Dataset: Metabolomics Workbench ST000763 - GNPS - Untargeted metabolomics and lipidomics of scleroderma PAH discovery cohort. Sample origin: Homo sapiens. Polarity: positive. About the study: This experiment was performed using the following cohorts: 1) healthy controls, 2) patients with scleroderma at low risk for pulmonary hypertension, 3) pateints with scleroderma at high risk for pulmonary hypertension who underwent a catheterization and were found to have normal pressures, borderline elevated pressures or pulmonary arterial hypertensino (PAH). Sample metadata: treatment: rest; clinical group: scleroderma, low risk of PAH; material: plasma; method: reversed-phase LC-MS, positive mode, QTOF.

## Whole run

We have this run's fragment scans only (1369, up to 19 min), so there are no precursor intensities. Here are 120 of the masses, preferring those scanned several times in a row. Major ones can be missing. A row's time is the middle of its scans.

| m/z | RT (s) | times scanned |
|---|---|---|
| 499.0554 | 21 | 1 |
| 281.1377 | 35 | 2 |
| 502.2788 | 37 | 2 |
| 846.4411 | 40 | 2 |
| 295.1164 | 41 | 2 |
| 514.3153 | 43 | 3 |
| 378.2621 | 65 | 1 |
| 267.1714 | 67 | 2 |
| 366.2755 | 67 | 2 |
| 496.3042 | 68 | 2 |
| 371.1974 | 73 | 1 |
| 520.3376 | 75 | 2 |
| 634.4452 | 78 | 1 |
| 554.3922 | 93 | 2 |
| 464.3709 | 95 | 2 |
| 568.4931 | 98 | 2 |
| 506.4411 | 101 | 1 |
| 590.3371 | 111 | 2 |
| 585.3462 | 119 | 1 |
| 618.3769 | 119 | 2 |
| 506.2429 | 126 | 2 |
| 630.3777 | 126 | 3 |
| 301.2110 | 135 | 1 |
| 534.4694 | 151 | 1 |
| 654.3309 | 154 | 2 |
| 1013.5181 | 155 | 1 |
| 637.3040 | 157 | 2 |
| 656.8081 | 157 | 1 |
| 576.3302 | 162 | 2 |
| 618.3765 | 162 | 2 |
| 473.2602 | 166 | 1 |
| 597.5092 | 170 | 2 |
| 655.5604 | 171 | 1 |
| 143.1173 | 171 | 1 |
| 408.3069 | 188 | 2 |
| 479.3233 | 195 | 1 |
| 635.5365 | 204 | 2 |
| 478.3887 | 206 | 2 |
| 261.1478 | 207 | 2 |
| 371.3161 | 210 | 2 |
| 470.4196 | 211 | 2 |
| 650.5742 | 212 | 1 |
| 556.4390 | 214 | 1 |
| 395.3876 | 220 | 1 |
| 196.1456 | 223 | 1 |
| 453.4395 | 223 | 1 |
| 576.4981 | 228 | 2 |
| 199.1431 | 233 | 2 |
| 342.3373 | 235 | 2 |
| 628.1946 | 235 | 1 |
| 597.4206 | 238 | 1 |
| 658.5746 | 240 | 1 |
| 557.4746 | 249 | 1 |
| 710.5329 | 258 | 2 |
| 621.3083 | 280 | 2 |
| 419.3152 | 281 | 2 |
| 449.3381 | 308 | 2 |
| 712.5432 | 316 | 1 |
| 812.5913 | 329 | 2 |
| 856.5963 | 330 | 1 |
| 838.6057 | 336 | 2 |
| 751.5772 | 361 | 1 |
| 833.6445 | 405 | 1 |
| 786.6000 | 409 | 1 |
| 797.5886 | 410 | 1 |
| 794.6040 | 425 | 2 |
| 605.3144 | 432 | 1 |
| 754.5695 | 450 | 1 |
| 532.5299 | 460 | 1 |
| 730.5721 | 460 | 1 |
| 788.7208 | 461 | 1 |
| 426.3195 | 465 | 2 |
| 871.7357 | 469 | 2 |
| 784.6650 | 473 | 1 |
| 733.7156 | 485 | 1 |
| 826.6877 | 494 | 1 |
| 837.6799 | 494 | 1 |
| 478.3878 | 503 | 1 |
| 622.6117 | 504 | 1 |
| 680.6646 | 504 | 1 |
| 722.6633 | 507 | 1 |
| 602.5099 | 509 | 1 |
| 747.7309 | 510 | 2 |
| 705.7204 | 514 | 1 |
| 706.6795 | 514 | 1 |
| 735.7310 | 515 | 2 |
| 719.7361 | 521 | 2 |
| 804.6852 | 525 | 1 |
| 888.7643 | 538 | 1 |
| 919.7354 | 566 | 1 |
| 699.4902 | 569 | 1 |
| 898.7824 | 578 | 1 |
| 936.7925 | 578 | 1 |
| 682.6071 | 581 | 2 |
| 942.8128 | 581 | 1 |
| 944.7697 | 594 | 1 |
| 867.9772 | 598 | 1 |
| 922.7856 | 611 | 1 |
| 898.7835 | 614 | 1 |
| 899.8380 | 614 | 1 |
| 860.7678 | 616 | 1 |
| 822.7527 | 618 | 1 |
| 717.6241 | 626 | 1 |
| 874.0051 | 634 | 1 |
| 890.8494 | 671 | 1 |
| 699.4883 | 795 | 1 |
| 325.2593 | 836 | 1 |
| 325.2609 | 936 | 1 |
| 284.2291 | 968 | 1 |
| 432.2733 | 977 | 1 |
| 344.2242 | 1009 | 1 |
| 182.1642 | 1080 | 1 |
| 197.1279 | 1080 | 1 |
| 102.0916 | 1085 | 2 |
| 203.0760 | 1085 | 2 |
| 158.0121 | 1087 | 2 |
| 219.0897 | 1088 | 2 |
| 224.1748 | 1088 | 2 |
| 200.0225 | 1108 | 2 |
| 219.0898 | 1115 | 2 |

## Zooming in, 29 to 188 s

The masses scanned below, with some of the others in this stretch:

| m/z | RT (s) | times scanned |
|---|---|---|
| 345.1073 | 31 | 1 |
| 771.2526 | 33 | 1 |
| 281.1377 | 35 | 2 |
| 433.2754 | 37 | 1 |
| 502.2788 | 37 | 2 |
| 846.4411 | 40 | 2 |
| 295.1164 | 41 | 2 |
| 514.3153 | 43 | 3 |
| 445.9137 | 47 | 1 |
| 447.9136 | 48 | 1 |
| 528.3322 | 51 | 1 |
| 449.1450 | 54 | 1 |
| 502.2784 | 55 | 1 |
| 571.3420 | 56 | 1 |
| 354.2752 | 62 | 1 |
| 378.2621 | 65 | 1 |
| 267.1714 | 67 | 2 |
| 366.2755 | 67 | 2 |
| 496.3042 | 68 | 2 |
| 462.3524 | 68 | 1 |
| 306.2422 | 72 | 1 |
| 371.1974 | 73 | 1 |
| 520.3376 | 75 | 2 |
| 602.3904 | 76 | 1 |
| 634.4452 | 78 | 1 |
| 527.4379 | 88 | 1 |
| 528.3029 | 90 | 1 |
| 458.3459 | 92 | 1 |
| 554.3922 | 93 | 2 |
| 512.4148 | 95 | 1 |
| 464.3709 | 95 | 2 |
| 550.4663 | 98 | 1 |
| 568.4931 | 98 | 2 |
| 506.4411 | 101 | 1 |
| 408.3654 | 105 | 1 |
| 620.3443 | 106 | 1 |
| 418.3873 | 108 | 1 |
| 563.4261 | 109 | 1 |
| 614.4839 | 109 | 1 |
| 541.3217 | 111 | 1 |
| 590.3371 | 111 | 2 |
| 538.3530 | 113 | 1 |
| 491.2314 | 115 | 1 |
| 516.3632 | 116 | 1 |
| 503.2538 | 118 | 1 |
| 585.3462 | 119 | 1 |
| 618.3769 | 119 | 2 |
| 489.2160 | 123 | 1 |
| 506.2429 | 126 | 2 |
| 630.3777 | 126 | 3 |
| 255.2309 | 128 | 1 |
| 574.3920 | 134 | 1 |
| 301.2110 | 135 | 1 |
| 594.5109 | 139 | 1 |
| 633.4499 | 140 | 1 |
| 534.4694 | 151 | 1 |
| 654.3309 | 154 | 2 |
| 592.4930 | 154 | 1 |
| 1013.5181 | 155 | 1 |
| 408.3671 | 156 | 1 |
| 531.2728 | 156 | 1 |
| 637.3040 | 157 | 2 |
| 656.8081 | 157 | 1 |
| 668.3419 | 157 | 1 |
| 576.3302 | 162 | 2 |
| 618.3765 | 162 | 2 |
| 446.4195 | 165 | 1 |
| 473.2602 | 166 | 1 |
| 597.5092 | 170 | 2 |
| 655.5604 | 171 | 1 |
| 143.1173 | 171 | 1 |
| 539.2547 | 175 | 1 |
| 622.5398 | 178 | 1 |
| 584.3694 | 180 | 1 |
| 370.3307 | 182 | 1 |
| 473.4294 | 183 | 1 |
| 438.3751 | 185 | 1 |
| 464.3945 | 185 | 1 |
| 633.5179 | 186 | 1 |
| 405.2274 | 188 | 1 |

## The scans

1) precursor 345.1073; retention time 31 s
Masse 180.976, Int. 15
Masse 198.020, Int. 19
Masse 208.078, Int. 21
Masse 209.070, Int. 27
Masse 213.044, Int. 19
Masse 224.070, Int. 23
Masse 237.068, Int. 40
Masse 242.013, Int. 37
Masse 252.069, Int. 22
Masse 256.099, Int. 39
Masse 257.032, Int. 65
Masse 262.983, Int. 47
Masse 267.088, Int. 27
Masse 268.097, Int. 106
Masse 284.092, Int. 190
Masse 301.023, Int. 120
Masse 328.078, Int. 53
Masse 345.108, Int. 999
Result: Tentatively Dehydronifedipine, COC(=O)c1c(C)nc(C)c(C(=O)OC)c1-c1ccccc1[N+](=O)[O-] (C17H16N2O6, [M+H]+). Likely class: Benzene and substituted derivatives.
Structure candidates for C17H16N2O6 [M+H]+, most likely first:
- Dehydronifedipine, COC(=O)c1c(C)nc(C)c(C(=O)OC)c1-c1ccccc1[N+](=O)[O-] 0.54
- other 0.46
Peak formulas, by exact mass:
- 209.070 C13H9N2O+ (loss of C4H8O5)
- 224.070 C14H10NO2+ (loss of C3H7NO4)
- 237.068 C14H9N2O2+ (loss of C3H8O4)
- 257.032 C13H7NO5+•
- 267.088 C13H15O6+ (loss of C4H2N2)
- 268.097 C16H14NO3+ (loss of CH3NO3)
- 284.092 C16H14NO4+ (loss of CH3NO2)
- 345.108 C17H17N2O6+ (precursor)

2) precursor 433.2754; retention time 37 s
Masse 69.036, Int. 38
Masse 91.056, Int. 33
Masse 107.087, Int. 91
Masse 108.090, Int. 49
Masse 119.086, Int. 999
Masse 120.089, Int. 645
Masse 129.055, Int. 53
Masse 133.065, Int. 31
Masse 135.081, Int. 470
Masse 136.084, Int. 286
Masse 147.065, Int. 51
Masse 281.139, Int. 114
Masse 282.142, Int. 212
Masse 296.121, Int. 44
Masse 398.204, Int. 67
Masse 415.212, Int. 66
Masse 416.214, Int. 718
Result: Fragments with one fitting formula: 135.081 C9H11O+, 119.086 C9H11+.

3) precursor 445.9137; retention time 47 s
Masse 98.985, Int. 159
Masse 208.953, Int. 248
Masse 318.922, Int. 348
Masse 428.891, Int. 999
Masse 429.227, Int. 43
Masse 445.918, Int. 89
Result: Likely Tris(1,3-dichloro-2-propyl) phosphate, O=P(OC(CCl)CCl)(OC(CCl)CCl)OC(CCl)CCl (C9H15Cl6O4P, [M+NH4]+).
Structure candidates for C9H15Cl6O4P [M+NH4]+, most likely first:
- Tris(1,3-dichloro-2-propyl) phosphate, O=P(OC(CCl)CCl)(OC(CCl)CCl)OC(CCl)CCl 0.74
- tris(2,3-dichloropropyl) phosphate, O=P(OCC(Cl)CCl)(OCC(Cl)CCl)OCC(Cl)CCl 0.07
- other 0.19
Peak formulas, by exact mass:
- 208.953 C3H8Cl2O4P+
- 428.891 C9H16Cl6O4P+ (loss of NH3)
- 445.918 C9H19Cl6NO4P+ (precursor)

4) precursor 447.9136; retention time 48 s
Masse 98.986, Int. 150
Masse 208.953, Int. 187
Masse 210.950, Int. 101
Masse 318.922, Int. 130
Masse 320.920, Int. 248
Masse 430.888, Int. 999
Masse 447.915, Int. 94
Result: Reads as inorganic or metal-containing ion.

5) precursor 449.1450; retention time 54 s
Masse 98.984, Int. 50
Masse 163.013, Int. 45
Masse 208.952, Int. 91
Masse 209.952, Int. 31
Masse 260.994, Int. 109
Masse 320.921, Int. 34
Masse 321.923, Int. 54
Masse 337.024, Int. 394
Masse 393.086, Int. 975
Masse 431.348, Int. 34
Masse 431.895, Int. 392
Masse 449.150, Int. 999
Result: Best ion formula, uncertain: C19H31O8P2+. A better scan would help confirm this.
Structure candidates for C19H30O8P2 [M+H]+, most likely first:
- CC(C)(C)c1ccc(OP2(=O)OCC3(COP(=O)(O)OC3)CO2)c(C(C)(C)C)c1 0.28
- other 0.72
Peak formulas, by exact mass:
- 98.984 H4O4P+
- 260.994 C5H11O8P2+ (loss of C14H20)
- 337.024 C11H15O8P2+ (loss of C8H16)
- 393.086 C15H23O8P2+ (loss of C4H8)
- 449.150 C19H31O8P2+ (precursor)

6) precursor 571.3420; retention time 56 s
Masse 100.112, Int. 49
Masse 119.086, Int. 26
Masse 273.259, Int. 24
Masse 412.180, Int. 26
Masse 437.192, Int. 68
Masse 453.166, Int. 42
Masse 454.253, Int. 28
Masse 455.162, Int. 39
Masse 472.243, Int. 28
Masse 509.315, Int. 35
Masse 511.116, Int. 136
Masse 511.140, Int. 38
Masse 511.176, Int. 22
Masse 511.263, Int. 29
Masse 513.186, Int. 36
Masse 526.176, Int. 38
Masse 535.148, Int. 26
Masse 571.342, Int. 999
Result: Fragments with one fitting formula: 119.086 C9H11+, 100.112 C6H14N+.

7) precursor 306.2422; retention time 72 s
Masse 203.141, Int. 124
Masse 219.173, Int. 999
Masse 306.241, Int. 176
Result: Ion formula C19H32NO2+; adduct and structure open. A better scan would help confirm this.

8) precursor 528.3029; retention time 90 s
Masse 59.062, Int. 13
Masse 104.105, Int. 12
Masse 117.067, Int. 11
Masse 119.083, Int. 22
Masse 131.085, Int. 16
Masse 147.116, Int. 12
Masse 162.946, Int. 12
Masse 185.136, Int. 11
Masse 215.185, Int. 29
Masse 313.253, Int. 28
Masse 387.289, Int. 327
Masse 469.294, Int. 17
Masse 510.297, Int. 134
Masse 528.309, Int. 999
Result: Likely the lipid LPE 22:5 (C27H46NO7P, [M+H]+).
Peak formulas, by exact mass:
- 131.085 C10H11+
- 313.253 C22H33O+
- 387.289 C25H39O3+ (loss of C2H8NO4P)
- 510.297 C27H45NO6P+ (loss of H2O)
- 528.309 C27H47NO7P+ (precursor)

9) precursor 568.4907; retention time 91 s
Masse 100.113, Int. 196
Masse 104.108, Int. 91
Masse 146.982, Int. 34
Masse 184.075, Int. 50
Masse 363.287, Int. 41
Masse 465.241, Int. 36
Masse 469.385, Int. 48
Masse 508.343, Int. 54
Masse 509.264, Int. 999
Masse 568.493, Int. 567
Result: Fragments with one fitting formula: 104.108 C5H14NO+, 100.113 C6H14N+.

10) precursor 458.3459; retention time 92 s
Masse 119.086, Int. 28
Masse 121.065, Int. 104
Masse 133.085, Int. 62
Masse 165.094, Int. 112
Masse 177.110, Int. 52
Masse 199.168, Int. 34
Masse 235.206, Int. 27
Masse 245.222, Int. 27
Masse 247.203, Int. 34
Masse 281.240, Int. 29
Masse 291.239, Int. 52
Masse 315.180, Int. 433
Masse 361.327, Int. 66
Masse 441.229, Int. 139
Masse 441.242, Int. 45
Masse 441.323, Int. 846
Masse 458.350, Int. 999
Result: Likely formula C25H44O6 ([M+NH4]+, ion C25H48NO6+). A better scan would help confirm this.
Structure candidates for C25H44O6 [M+NH4]+, most likely first:
- CCCCCCC(C)(C)c1ccc(OCCOCCOCCOCCOCCO)cc1 0.18
- CCCCCCCCCc1ccc(OCCOCCOCCOCCOCCO)cc1 0.13
- other 0.69
Peak formulas, by exact mass:
- 121.065 C8H9O+
- 315.180 C16H27O6+ (loss of C9H21N)
- 441.323 C25H45O6+ (loss of NH3)
- 458.350 C25H48NO6+ (precursor)

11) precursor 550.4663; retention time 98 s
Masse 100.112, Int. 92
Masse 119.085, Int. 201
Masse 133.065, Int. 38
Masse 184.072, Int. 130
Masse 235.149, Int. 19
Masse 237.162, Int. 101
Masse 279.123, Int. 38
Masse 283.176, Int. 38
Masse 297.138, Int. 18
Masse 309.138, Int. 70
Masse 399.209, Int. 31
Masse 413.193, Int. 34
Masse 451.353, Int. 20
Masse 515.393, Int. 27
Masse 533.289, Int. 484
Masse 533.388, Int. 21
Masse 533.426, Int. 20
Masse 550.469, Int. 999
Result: Fragments with one fitting formula: 119.085 C9H11+, 100.112 C6H14N+.

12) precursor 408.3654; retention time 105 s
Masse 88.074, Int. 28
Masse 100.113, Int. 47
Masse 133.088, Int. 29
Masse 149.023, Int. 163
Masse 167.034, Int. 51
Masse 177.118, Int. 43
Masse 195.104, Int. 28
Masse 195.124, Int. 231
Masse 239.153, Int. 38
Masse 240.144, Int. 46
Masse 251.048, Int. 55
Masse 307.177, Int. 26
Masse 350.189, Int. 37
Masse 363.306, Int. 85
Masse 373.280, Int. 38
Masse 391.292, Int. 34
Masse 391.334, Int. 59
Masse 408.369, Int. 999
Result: Best ion formula, uncertain: C22H50NO5+. A better scan would help confirm this.

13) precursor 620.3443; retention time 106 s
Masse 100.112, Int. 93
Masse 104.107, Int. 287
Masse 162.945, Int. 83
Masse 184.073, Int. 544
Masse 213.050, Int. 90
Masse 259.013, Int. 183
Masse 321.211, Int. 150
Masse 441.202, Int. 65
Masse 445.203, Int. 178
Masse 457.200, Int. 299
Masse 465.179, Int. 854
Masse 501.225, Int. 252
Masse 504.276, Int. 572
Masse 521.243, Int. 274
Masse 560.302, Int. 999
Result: Fragments with one fitting formula: 104.107 C5H14NO+, 100.112 C6H14N+. Possible markers: 104.107 (choline).

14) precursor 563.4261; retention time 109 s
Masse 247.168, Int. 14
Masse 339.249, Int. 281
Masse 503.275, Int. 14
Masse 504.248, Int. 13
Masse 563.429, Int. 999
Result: Best ion formula, uncertain: C32H60NaO6+.
Peak formulas, by exact mass:
- 247.168 C14H24NaO2+
- 339.249 C18H36NaO4+
- 563.429 C32H60NaO6+ (precursor)

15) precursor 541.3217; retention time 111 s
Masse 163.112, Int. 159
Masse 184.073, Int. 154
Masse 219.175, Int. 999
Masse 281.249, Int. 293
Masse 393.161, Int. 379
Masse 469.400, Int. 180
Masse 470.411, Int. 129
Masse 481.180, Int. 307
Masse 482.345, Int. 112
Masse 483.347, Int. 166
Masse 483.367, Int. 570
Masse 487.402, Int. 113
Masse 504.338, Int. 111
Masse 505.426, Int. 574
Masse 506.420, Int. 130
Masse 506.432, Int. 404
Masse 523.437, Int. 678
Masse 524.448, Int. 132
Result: No annotation.

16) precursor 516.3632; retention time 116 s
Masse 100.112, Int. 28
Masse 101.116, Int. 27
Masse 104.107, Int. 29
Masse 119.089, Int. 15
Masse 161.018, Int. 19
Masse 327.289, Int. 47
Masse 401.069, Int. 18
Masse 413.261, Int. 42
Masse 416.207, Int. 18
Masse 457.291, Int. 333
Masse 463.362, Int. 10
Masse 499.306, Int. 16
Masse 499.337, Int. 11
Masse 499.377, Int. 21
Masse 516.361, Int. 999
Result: Losses from the precursor: C3H9N to 457.291. Fragments with one fitting formula: 104.107 C5H14NO+, 100.112 C6H14N+.

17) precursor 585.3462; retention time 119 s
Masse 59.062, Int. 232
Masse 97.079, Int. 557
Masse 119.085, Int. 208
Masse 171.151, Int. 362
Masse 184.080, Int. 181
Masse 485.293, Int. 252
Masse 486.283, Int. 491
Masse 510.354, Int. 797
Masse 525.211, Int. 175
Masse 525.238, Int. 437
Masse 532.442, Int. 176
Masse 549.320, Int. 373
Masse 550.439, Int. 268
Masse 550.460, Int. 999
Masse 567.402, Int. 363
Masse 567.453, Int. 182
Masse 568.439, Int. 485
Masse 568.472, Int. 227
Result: Fragments with one fitting formula: 119.085 C9H11+.

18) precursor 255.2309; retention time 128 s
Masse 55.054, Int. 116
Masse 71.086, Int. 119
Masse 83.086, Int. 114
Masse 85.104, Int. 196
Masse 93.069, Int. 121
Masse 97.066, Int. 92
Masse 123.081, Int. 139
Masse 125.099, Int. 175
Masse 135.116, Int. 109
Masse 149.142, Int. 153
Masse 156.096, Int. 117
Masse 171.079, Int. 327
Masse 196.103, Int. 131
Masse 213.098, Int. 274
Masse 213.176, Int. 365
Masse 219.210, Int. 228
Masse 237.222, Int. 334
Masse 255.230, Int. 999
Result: Likely formula C16H30O2 ([M+H]+, ion C16H31O2+).

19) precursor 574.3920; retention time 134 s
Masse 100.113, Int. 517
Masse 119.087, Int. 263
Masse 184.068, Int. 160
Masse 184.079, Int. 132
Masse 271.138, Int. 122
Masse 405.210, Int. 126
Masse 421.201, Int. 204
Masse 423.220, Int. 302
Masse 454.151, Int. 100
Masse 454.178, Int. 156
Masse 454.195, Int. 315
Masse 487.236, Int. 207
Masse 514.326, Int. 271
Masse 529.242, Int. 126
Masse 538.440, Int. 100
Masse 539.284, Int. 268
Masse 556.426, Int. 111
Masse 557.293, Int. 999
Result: Fragments with one fitting formula: 119.087 C9H11+, 100.113 C6H14N+.

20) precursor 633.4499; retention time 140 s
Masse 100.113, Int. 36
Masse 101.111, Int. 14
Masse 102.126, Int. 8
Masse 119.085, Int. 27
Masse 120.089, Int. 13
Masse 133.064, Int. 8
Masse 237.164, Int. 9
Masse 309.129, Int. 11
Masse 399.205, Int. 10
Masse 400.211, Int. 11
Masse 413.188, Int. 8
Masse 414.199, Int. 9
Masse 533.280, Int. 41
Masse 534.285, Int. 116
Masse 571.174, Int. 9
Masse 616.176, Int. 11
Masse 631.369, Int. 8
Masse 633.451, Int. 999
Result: Best ion formula, uncertain: C36H66KO6+. Another ion of the same compound would help confirm this.

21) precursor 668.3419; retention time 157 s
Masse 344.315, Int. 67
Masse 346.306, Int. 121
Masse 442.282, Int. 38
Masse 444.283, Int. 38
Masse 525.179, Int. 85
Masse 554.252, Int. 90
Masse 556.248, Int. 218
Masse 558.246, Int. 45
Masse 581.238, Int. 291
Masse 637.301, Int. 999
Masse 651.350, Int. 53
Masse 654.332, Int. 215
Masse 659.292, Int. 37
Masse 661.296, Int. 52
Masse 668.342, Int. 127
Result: Losses from the precursor: CH5N to 637.301. Tentative formulas, best first: C37H50NO10+ 0.11.

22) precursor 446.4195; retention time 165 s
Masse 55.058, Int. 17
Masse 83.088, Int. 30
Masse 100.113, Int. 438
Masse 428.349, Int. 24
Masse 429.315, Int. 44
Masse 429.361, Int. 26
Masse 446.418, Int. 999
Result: Fragments with one fitting formula: 100.113 C6H14N+. Tentative formulas, best first: C26H56NO4+ 0.14.

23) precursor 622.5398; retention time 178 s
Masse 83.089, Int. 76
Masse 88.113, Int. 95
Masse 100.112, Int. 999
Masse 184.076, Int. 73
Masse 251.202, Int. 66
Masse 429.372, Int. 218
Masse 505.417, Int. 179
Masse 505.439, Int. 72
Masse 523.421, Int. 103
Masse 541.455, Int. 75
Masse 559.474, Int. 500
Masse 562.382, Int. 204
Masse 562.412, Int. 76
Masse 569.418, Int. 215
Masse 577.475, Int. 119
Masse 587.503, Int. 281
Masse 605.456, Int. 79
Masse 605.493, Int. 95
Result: Losses from the precursor: H2O + NH3 to 587.503. Fragments with one fitting formula: 100.112 C6H14N+, 88.113 C5H14N+.

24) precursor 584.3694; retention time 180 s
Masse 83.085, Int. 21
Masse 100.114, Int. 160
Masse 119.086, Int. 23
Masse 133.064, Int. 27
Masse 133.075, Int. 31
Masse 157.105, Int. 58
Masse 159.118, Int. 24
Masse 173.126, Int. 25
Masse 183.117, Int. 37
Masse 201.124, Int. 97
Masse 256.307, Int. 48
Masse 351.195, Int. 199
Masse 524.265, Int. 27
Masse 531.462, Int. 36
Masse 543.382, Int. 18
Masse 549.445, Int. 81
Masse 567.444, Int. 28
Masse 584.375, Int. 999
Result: Fragments with one fitting formula: 133.075 C8H9N2+, 119.086 C9H11+, 83.085 C6H11+.

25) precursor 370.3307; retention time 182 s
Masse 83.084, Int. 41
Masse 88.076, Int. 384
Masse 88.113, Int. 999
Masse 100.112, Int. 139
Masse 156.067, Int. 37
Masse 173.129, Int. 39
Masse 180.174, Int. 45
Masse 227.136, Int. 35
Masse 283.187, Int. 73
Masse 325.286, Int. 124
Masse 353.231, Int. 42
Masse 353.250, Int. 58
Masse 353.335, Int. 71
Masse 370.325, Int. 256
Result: Best ion formula, uncertain: C22H44NO3+.
Peak formulas, by exact mass:
- 88.076 C4H10NO+
- 88.113 C5H14N+
- 100.112 C6H14N+
- 180.174 C12H22N+ (loss of C10H22O3)

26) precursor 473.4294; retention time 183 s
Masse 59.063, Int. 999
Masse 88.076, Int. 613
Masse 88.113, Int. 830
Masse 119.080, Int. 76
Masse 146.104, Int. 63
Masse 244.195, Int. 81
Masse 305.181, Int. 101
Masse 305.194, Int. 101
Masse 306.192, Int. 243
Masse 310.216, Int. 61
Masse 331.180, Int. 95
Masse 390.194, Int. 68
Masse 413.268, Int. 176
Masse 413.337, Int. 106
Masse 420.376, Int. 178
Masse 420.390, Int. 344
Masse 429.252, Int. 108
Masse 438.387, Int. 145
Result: Fragments with one fitting formula: 88.113 C5H14N+, 88.076 C4H10NO+.

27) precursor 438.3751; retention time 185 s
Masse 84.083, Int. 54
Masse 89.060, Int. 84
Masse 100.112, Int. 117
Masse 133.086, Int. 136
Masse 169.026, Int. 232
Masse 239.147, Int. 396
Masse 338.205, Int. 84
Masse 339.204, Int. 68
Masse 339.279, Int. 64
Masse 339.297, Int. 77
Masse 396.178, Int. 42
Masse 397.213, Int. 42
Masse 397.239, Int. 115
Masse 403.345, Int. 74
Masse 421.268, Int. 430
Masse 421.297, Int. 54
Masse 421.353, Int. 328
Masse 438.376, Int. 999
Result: Fragments with one fitting formula: 100.112 C6H14N+, 89.060 C4H9O2+. Possible markers: 89.060 (polyethylene glycol unit).

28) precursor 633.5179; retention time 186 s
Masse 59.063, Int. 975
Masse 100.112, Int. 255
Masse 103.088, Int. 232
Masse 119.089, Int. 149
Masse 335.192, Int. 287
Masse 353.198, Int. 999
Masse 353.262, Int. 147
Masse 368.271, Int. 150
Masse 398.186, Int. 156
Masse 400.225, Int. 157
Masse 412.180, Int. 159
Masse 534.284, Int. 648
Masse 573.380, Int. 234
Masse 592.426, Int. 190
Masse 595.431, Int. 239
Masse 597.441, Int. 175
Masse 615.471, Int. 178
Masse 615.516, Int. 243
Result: Best ion formula, uncertain: C38H69N2O5+. Another ion of the same compound would help confirm this.

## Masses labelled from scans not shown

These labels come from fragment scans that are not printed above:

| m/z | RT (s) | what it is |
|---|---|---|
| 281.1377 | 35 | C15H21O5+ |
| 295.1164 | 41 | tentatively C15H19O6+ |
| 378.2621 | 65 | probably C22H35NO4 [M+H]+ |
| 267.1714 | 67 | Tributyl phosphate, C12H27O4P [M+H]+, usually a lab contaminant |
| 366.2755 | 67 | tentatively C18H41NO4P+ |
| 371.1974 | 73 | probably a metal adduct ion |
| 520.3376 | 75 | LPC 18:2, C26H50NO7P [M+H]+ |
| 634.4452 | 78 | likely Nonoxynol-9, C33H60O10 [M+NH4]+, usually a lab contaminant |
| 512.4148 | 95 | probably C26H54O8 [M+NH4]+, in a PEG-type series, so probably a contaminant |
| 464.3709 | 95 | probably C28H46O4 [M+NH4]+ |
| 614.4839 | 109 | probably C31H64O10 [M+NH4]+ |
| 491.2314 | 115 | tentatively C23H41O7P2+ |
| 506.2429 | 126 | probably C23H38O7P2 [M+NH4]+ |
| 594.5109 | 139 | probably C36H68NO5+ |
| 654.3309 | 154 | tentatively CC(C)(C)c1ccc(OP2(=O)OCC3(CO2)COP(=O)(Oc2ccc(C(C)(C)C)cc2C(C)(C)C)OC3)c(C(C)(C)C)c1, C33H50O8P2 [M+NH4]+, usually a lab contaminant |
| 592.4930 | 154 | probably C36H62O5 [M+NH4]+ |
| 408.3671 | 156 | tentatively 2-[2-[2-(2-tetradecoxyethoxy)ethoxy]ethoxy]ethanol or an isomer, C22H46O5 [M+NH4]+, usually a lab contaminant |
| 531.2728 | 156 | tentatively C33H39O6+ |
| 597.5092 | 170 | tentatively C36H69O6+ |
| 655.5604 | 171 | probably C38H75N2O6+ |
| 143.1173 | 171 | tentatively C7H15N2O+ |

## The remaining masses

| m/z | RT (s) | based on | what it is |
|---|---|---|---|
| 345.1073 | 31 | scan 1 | tentatively Dehydronifedipine, C17H16N2O6 [M+H]+ |
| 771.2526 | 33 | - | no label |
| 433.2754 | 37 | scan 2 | no label |
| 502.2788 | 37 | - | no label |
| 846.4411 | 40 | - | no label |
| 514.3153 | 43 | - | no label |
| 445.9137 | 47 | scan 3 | likely Tris(1,3-dichloro-2-propyl) phosphate, C9H15Cl6O4P [M+NH4]+, usually a lab contaminant |
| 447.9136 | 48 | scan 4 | probably an inorganic or metal-containing ion |
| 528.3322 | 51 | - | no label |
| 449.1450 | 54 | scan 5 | tentatively C19H31O8P2+ |
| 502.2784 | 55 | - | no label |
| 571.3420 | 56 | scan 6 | no label |
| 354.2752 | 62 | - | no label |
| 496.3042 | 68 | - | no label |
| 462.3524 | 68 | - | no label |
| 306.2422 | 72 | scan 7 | probably C19H32NO2+ |
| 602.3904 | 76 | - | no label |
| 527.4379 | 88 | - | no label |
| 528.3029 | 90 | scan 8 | likely LPE 22:5, C27H46NO7P [M+H]+ |
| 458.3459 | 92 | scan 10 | probably C25H44O6 [M+NH4]+ |
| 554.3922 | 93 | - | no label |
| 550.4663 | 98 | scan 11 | no label |
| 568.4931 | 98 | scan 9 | no label |
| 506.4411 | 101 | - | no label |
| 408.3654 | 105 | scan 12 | tentatively C22H50NO5+ |
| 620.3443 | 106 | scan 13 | no label |
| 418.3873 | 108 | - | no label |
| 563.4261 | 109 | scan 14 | tentatively C32H60NaO6+ |
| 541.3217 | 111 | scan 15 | no label |
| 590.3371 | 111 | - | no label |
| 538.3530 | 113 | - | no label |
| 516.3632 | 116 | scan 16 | no label |
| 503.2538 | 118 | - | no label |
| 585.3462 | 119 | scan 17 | no label |
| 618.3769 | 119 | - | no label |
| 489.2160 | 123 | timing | probably [M+H]+ of the molecule that gives 506.2429 (C23H38O7P2) |
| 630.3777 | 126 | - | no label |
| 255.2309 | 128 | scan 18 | probably C16H30O2 [M+H]+ |
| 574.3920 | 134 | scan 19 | no label |
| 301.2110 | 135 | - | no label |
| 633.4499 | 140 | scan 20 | tentatively C36H66KO6+ |
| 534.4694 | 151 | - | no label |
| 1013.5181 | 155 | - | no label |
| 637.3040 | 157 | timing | probably [M+H]+ of the molecule that gives 654.3309 (C33H50O8P2), usually a lab contaminant |
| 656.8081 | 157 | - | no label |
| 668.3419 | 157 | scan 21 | no label |
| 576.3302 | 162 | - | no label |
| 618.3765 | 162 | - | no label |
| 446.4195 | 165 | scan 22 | no label |
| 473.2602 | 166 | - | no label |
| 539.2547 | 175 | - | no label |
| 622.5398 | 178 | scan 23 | no label |
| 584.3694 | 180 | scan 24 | no label |
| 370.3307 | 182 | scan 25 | tentatively C22H44NO3+ |
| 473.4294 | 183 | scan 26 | no label |
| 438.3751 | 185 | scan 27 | no label |
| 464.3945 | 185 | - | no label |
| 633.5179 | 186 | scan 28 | tentatively C38H69N2O5+ |
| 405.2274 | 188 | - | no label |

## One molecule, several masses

- At 126 s, 2 masses probably come from one molecule, C23H38O7P2: 506.2429 [M+NH4]+ and 489.2160 [M+H]+.
- At 154 s, 2 masses probably come from one molecule, tentatively CC(C)(C)c1ccc(OP2(=O)OCC3(CO2)COP(=O)(Oc2ccc(C(C)(C)C)cc2C(C)(C)C)OC3)c(C(C)(C)C)c1 (C33H50O8P2), usually a lab contaminant: 654.3309 [M+NH4]+ and 637.3040 [M+H]+.